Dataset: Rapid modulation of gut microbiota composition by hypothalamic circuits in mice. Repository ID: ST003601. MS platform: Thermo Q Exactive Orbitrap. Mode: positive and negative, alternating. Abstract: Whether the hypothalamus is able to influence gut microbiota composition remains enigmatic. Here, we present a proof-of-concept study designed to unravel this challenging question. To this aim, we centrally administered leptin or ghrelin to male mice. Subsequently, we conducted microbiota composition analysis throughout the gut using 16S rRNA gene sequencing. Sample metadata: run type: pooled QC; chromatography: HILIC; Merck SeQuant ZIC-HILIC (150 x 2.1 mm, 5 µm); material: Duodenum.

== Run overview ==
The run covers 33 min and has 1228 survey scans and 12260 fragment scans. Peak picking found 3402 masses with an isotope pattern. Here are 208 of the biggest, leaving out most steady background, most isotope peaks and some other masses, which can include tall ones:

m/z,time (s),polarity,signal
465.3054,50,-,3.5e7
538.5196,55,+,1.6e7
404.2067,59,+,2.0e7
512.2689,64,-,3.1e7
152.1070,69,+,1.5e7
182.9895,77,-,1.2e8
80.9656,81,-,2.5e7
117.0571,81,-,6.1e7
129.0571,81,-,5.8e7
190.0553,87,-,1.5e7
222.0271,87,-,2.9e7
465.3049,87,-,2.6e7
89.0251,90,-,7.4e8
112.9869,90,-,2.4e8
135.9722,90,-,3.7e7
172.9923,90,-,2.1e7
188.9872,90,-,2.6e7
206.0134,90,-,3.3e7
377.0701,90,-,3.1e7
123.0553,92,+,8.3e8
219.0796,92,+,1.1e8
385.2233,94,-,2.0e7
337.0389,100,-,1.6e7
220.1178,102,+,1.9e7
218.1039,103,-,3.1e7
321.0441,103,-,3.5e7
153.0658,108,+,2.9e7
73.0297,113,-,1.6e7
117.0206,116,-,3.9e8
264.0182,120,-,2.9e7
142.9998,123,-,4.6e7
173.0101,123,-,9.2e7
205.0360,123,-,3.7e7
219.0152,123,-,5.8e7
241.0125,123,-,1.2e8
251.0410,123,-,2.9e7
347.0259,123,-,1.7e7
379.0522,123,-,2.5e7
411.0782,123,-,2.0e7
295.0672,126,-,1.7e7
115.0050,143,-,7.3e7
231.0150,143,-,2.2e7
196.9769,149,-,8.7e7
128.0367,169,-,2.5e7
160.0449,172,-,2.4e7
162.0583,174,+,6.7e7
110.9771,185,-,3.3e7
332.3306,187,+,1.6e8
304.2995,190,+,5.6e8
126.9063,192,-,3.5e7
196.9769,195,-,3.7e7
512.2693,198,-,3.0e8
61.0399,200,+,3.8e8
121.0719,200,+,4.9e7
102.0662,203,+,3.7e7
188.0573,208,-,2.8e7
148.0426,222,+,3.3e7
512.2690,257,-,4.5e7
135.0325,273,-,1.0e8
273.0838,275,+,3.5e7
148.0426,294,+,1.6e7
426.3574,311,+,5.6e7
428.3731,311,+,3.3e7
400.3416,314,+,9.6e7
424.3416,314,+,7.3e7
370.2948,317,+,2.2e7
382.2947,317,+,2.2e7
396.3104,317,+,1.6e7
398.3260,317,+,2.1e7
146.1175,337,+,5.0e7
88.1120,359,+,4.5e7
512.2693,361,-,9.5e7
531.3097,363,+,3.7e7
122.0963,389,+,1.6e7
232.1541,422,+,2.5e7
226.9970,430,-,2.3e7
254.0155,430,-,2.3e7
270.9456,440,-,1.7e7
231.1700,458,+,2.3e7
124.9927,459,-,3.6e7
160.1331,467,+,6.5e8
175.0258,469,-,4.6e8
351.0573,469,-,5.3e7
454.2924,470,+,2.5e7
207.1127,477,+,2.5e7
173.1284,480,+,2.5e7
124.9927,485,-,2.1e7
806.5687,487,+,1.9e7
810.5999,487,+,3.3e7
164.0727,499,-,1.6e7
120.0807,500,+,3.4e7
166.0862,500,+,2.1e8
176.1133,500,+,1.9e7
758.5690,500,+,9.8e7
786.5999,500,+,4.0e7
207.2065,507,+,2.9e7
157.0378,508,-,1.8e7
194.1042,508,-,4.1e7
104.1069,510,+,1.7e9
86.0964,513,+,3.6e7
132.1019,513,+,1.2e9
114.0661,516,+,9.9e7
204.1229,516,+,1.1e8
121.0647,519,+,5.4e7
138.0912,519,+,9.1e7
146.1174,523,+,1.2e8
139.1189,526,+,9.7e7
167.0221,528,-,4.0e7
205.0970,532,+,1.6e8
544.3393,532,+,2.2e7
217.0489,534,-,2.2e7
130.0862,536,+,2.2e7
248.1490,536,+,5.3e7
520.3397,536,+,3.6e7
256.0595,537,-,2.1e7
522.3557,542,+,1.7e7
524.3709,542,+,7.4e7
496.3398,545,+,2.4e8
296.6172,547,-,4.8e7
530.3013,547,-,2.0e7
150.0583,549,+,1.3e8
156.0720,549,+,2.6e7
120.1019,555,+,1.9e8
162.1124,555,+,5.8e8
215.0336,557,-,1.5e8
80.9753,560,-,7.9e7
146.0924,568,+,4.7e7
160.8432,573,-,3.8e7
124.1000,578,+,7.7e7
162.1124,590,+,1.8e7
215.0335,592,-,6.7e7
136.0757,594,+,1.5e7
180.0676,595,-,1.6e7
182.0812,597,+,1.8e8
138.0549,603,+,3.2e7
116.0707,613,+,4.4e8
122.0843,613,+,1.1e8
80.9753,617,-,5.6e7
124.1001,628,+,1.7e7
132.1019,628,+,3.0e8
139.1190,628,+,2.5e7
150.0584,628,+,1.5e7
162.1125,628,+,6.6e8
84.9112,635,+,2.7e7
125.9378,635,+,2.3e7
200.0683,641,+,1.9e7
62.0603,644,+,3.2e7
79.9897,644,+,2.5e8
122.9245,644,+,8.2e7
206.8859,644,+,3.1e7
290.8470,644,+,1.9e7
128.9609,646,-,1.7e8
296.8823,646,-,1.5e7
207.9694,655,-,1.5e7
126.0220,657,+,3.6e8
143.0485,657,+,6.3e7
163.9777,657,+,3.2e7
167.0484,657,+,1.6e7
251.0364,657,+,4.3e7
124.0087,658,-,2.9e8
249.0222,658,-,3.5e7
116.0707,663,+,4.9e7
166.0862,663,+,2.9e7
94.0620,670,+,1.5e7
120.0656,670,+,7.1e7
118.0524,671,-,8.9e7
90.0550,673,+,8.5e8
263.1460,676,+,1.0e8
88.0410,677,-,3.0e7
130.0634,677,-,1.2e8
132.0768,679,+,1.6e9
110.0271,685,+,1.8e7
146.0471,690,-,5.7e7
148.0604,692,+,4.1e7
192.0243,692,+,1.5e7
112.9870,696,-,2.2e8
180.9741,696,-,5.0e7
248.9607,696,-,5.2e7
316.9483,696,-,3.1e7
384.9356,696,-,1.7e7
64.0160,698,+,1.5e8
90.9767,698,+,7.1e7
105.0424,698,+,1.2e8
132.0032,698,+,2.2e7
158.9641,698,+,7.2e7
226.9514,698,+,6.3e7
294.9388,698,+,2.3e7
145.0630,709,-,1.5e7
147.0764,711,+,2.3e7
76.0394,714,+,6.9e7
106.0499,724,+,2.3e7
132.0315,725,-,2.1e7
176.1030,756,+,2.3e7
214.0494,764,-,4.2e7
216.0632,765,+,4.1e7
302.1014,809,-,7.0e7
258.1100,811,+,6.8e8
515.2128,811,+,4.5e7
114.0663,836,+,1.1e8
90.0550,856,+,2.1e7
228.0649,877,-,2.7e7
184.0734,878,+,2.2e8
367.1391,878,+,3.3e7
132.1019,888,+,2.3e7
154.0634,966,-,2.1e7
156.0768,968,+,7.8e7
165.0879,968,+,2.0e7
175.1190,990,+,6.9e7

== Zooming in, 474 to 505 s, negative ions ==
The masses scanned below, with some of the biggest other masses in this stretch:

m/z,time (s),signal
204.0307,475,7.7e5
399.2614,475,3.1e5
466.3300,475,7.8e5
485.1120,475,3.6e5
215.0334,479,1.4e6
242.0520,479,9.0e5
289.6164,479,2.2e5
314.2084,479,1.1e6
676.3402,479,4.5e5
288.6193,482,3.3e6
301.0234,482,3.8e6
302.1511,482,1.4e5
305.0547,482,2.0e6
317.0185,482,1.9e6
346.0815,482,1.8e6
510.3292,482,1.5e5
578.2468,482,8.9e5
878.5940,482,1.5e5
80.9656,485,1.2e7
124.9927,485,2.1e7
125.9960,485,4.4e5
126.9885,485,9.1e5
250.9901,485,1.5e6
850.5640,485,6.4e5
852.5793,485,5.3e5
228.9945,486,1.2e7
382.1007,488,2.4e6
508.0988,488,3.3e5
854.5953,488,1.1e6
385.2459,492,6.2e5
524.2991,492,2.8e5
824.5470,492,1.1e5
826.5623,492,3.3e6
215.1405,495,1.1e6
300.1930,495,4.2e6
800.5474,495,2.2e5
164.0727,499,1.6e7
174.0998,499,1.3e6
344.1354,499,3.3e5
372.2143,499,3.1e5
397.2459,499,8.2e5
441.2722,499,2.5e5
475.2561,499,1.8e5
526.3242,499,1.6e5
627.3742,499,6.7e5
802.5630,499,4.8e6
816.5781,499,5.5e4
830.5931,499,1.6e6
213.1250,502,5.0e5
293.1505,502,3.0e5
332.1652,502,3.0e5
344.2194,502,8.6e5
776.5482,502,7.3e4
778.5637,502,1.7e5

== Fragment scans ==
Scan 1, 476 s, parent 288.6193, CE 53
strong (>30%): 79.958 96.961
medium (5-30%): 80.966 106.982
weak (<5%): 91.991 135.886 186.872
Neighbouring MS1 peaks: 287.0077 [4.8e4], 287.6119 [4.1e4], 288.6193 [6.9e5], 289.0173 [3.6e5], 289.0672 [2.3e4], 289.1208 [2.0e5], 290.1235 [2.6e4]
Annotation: Reads as multiply charged ion. Another ion of the same compound would help confirm this.

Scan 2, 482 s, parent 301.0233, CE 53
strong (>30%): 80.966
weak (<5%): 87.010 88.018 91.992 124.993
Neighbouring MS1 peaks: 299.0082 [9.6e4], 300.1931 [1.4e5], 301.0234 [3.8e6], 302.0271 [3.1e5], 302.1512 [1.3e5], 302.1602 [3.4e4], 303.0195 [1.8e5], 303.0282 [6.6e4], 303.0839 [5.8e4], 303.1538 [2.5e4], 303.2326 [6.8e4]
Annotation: C8H13O10S-; most likely C8H14O10S as [M-H]-. No structure assigned.
Peak assignments: 80.966 HO3S-

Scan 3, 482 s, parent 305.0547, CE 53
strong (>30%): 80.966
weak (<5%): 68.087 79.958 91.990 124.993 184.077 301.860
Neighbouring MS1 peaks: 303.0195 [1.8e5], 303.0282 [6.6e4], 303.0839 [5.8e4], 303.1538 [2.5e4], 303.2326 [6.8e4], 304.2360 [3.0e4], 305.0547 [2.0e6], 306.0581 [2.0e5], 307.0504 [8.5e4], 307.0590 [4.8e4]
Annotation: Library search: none. Formula candidates: C8H17O10S-, score 0.34.

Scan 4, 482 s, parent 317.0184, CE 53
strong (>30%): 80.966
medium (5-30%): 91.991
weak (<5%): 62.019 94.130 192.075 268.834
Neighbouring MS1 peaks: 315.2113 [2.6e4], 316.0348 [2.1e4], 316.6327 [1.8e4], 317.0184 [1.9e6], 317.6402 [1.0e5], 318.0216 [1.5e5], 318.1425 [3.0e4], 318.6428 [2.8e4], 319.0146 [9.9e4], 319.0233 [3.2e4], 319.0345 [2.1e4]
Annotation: Ion formula probably C8H13O11S-. This scan alone may not settle the call.
Peak assignments: 80.966 HO3S-

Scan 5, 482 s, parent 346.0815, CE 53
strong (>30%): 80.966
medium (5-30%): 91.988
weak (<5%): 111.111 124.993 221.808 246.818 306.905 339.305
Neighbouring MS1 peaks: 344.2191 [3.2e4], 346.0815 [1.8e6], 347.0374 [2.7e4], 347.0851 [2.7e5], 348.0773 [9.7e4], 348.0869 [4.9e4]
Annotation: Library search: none. Formula candidates: C10H20NO10S-, score 0.18.

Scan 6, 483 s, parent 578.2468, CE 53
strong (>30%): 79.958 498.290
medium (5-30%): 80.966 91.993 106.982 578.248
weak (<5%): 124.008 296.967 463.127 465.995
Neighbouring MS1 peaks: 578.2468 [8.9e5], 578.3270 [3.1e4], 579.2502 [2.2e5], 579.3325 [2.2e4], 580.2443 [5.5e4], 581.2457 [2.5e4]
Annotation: [M-H]- of C26H45NO9S2; probably Taurochenodeoxycholic acid 3-sulfate, CC(CCC(=O)NCCS(=O)(=O)O)C1CCC2C3C(O)CC4CC(OS(=O)(=O)O)CCC4(C)C3CCC12C or a near isomer. Class: Steroids and steroid derivatives.
Ranked candidates for C26H45NO9S2 [M-H]-: Taurochenodeoxycholic acid 3-sulfate, CC(CCC(=O)NCCS(=O)(=O)O)C1CCC2C3C(O)CC4CC(OS(=O)(=O)O)CCC4(C)C3CCC12C: 19%; Taurochenodeoxycholic acid 7-sulfate, CC(CCC(=O)NCCS(=O)(=O)O)C1CCC2C3C(OS(=O)(=O)O)CC4CC(O)CCC4(C)C3CCC12C: 18%; taurodeoxycholic acid 3-sulfate, CC(CCC(=O)NCCS(=O)(=O)O)C1CCC2C3CCC4CC(OS(=O)(=O)O)CCC4(C)C3CC(O)C12C: 11%; other: 52%
Peak assignments: 578.248 precursor; 498.290 C26H44NO6S- (loss of SO3); 80.966 HO3S-

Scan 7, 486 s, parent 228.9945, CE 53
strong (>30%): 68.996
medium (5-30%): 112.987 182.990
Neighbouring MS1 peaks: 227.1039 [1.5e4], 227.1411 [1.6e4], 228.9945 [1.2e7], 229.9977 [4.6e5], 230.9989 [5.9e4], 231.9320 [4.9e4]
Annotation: Ion formula probably C4H3F6O4-.
Peak assignments: 182.990 C3HF6O2- (loss of CH2O2); 68.996 CF3-

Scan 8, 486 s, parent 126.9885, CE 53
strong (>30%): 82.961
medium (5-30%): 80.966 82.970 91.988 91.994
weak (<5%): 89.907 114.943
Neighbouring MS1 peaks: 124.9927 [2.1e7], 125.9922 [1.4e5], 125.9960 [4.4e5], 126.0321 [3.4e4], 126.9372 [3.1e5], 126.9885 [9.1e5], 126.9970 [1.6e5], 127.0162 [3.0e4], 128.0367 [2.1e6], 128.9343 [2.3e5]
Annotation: Reads as inorganic or metal-containing ion.

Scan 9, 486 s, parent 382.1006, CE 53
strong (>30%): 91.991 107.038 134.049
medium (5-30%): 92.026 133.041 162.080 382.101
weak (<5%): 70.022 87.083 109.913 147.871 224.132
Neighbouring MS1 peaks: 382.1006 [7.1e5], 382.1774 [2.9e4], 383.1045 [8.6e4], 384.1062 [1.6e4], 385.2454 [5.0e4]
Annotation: Composition C14H16N5O8-; not identified further. Class: Purine nucleosides.
Ranked candidates for C14H17N5O8 [M-H]-: S-N6-succinyladenosine, O=C(O)CC(Nc1ncnc2c1ncn2C1OC(CO)C(O)C1O)C(=O)O: 37%; other: 63%
Peak assignments: 382.101 precursor; 134.049 C7H6N2O-•; 133.041 C7H5N2O-; 107.038 C6H5NO-•; 92.026 C4H2N3-

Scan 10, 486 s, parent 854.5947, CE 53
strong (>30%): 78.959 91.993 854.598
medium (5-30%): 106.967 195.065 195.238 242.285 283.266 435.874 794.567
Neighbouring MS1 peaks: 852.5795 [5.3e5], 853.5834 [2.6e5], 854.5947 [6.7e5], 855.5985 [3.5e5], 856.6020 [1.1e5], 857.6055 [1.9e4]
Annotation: C47H85NO10P-; most likely C46H84NO8P as [M+HCOO]-. No structure assigned. This scan alone may not settle the call.
Peak assignments: 854.598 precursor; 283.266 C18H35O2-; 242.285 C16H36N-; 78.959 O3P-

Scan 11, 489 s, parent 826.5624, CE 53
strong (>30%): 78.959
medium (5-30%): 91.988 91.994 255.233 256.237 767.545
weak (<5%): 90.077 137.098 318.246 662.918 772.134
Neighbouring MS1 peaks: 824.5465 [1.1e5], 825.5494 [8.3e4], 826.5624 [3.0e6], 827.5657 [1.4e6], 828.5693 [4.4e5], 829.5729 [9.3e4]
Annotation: Ion formula probably C45H81NO10P-. This scan alone may not settle the call.
Peak assignments: 255.233 C16H31O2-; 78.959 O3P-

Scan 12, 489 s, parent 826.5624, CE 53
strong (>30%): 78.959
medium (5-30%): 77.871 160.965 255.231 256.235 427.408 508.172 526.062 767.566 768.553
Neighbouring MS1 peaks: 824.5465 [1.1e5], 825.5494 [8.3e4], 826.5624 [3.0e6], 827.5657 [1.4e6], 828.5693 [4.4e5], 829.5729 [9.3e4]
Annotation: Ion formula probably C45H81NO10P-. This scan alone may not settle the call.
Peak assignments: 768.553 C43H79NO8P- (loss of C2H2O2); 160.965 C4H2O5P-; 78.959 O3P-

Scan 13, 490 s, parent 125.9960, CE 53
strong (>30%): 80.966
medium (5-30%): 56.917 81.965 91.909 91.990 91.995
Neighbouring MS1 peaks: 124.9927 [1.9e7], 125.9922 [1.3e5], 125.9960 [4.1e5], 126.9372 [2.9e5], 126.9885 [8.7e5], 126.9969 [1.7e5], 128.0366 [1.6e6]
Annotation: Reads as inorganic or metal-containing ion.

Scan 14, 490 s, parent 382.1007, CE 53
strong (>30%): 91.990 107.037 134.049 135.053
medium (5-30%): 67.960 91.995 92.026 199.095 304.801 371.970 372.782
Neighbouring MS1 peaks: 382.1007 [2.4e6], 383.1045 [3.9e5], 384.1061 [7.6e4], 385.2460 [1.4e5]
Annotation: Composition C14H16N5O8-; not identified further. This scan alone may not settle the call.
Ranked candidates for C14H17N5O8 [M-H]-: S-N6-succinyladenosine, O=C(O)CC(Nc1ncnc2c1ncn2C1OC(CO)C(O)C1O)C(=O)O: 34%; other: 66%
Peak assignments: 134.049 C7H6N2O-•; 107.037 C6H5NO-•; 92.026 C4H2N3-

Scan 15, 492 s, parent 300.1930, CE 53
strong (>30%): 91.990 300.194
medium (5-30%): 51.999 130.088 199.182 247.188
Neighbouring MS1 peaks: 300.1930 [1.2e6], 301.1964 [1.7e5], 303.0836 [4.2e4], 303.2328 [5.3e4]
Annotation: C14H26N3O4-; most likely C14H27N3O4 as [M-H]-. No structure assigned. This scan alone may not settle the call.
Peak assignments: 300.194 precursor; 199.182 C11H23N2O-; 130.088 C6H12NO2-

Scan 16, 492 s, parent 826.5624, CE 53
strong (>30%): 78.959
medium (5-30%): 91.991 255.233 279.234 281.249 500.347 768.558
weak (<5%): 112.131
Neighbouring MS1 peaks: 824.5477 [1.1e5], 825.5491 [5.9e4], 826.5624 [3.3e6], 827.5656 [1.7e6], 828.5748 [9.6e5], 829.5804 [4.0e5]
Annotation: Ion formula probably C45H81NO10P-. This scan alone may not settle the call.
Peak assignments: 768.558 C43H79NO8P- (loss of C2H2O2); 281.249 C18H33O2-; 279.234 C18H31O2-; 255.233 C16H31O2-; 78.959 O3P-

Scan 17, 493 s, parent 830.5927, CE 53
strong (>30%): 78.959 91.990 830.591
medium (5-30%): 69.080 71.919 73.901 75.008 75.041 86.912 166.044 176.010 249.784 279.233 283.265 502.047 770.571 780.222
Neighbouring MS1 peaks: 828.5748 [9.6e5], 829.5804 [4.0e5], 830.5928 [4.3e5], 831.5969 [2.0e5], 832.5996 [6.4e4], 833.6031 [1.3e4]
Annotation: [M+HCOO]- of PC 18:0_18:2, C44H84NO8P (rule-based lipid annotation). Double-bond positions are not determined.
Peak assignments: 830.591 precursor; 770.571 C43H81NO8P- (loss of C2H4O2); 283.265 C18H35O2-; 279.233 C18H31O2-; 78.959 O3P-; 75.008 C2H3O3-

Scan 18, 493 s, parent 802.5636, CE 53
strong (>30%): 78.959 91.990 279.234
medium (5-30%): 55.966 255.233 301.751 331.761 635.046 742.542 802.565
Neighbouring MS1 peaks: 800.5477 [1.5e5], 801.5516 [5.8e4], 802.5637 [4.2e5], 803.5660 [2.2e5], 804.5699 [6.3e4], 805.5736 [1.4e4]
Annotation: C43H81NO10P-; most likely C42H80NO8P as [M+HCOO]-. No structure assigned.
Peak assignments: 802.565 precursor; 279.234 C18H31O2-; 255.233 C16H31O2-; 78.959 O3P-

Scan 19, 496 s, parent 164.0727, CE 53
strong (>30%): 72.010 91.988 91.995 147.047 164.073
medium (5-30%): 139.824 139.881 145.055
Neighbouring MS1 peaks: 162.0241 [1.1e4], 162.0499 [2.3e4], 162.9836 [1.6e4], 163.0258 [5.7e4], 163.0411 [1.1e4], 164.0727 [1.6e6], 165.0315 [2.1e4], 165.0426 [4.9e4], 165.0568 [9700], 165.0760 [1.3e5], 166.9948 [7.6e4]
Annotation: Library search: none. No formula scored well. Precursor loses NH3 to 147.047. Fragments with one fitting formula: 72.010 C2H2NO2-.

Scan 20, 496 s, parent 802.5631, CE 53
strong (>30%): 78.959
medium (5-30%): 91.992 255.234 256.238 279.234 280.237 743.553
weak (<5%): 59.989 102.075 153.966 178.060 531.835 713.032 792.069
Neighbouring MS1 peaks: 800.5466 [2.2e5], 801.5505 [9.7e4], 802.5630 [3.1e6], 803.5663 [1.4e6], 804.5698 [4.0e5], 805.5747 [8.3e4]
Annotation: C43H81NO10P-; most likely C42H80NO8P as [M+HCOO]-. No structure assigned. Class: Glycerophospholipids. This scan alone may not settle the call.
Peak assignments: 279.234 C18H31O2-; 255.234 C16H31O2-; 78.959 O3P-

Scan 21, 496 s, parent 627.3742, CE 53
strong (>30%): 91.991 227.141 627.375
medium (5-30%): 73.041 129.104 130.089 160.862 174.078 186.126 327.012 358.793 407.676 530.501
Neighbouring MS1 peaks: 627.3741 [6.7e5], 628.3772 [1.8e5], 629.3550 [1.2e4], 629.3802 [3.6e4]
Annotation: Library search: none. No formula scored well. Fragments with one fitting formula: 174.078 C8H8N5-, 73.041 C2H5N2O-.

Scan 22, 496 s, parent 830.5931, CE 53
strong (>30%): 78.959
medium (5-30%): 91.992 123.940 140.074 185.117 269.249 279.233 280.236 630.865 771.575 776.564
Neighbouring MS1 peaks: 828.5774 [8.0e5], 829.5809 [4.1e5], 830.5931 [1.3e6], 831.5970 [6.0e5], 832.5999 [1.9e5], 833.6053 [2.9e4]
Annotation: Ion formula probably C45H85NO10P-. This scan alone may not settle the call.
Peak assignments: 279.233 C18H31O2-; 269.249 C17H33O2-; 78.959 O3P-

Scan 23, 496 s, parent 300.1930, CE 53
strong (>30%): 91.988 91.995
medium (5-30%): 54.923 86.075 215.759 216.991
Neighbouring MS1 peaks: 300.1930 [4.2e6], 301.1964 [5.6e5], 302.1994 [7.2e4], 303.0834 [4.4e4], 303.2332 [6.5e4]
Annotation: Composition C14H26N3O4-; not identified further. This scan alone may not settle the call. Much of the strong signal is not assigned to this ion.

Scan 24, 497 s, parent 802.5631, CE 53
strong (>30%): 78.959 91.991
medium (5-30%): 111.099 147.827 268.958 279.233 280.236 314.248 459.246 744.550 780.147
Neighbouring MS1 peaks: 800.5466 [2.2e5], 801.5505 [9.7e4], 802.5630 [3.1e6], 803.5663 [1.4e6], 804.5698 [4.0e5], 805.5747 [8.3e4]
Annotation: C43H81NO10P-; most likely C42H80NO8P as [M+HCOO]-. No structure assigned. Class: Glycerophospholipids. This scan alone may not settle the call.
Peak assignments: 314.248 C21H32NO-; 279.233 C18H31O2-; 268.958 C5H4NO10P-•; 78.959 O3P-

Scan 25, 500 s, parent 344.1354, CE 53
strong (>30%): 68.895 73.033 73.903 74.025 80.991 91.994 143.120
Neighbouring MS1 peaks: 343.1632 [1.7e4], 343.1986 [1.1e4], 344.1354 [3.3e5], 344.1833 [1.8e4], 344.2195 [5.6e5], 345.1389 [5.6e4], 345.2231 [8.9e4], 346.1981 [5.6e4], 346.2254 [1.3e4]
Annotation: Composition C15H22NO8-; not identified further. This scan alone may not settle the call. Much of the strong signal is not assigned to this ion. The spectrum may be mixed.

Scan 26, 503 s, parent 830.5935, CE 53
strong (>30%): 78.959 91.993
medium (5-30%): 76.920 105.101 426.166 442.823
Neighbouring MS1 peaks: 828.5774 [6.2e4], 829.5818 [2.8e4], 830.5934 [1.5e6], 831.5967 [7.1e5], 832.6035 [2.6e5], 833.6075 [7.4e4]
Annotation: Ion formula probably C45H85NO10P-. This scan alone may not settle the call. Much of the strong signal is not assigned to this ion.

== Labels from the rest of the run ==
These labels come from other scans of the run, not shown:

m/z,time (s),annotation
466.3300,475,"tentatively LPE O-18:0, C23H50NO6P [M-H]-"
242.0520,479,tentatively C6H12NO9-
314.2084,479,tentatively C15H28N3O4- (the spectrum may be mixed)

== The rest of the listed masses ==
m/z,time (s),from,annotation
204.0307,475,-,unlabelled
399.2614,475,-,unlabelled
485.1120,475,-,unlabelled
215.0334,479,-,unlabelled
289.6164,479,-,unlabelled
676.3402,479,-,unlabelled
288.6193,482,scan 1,probably a multiply charged ion
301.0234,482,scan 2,probably C8H14O10S [M-H]-
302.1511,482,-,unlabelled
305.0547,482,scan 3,unlabelled
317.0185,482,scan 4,tentatively C8H13O11S-
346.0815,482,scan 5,unlabelled
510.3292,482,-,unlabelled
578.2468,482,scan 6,"likely Taurochenodeoxycholic acid 3-sulfate or an isomer, C26H45NO9S2 [M-H]-"
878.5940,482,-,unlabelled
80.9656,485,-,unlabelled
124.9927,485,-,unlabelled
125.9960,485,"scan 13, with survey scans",probably an isotope peak of 124.9927
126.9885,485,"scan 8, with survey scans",probably an isotope peak of 124.9927
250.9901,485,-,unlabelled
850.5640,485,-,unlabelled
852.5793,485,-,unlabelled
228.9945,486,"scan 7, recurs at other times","tentatively C4H3F6O4- (perhaps background, or a peak's tail)"
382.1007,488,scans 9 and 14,C14H16N5O8-
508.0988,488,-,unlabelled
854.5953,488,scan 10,probably C46H84NO8P [M+HCOO]-
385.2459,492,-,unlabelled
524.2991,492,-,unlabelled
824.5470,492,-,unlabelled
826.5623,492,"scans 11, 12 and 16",tentatively C45H81NO10P-
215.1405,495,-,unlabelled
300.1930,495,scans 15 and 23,probably C14H27N3O4 [M-H]-
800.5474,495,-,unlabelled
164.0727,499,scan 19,unlabelled
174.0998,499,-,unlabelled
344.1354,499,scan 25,probably C15H22NO8- (the spectrum may be mixed)
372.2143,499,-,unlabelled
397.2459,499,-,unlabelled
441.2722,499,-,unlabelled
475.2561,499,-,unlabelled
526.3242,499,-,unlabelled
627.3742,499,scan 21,unlabelled
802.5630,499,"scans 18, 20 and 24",probably C42H80NO8P [M+HCOO]-
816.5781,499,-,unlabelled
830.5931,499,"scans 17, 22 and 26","PC 18:0_18:2, C44H84NO8P [M+HCOO]-"
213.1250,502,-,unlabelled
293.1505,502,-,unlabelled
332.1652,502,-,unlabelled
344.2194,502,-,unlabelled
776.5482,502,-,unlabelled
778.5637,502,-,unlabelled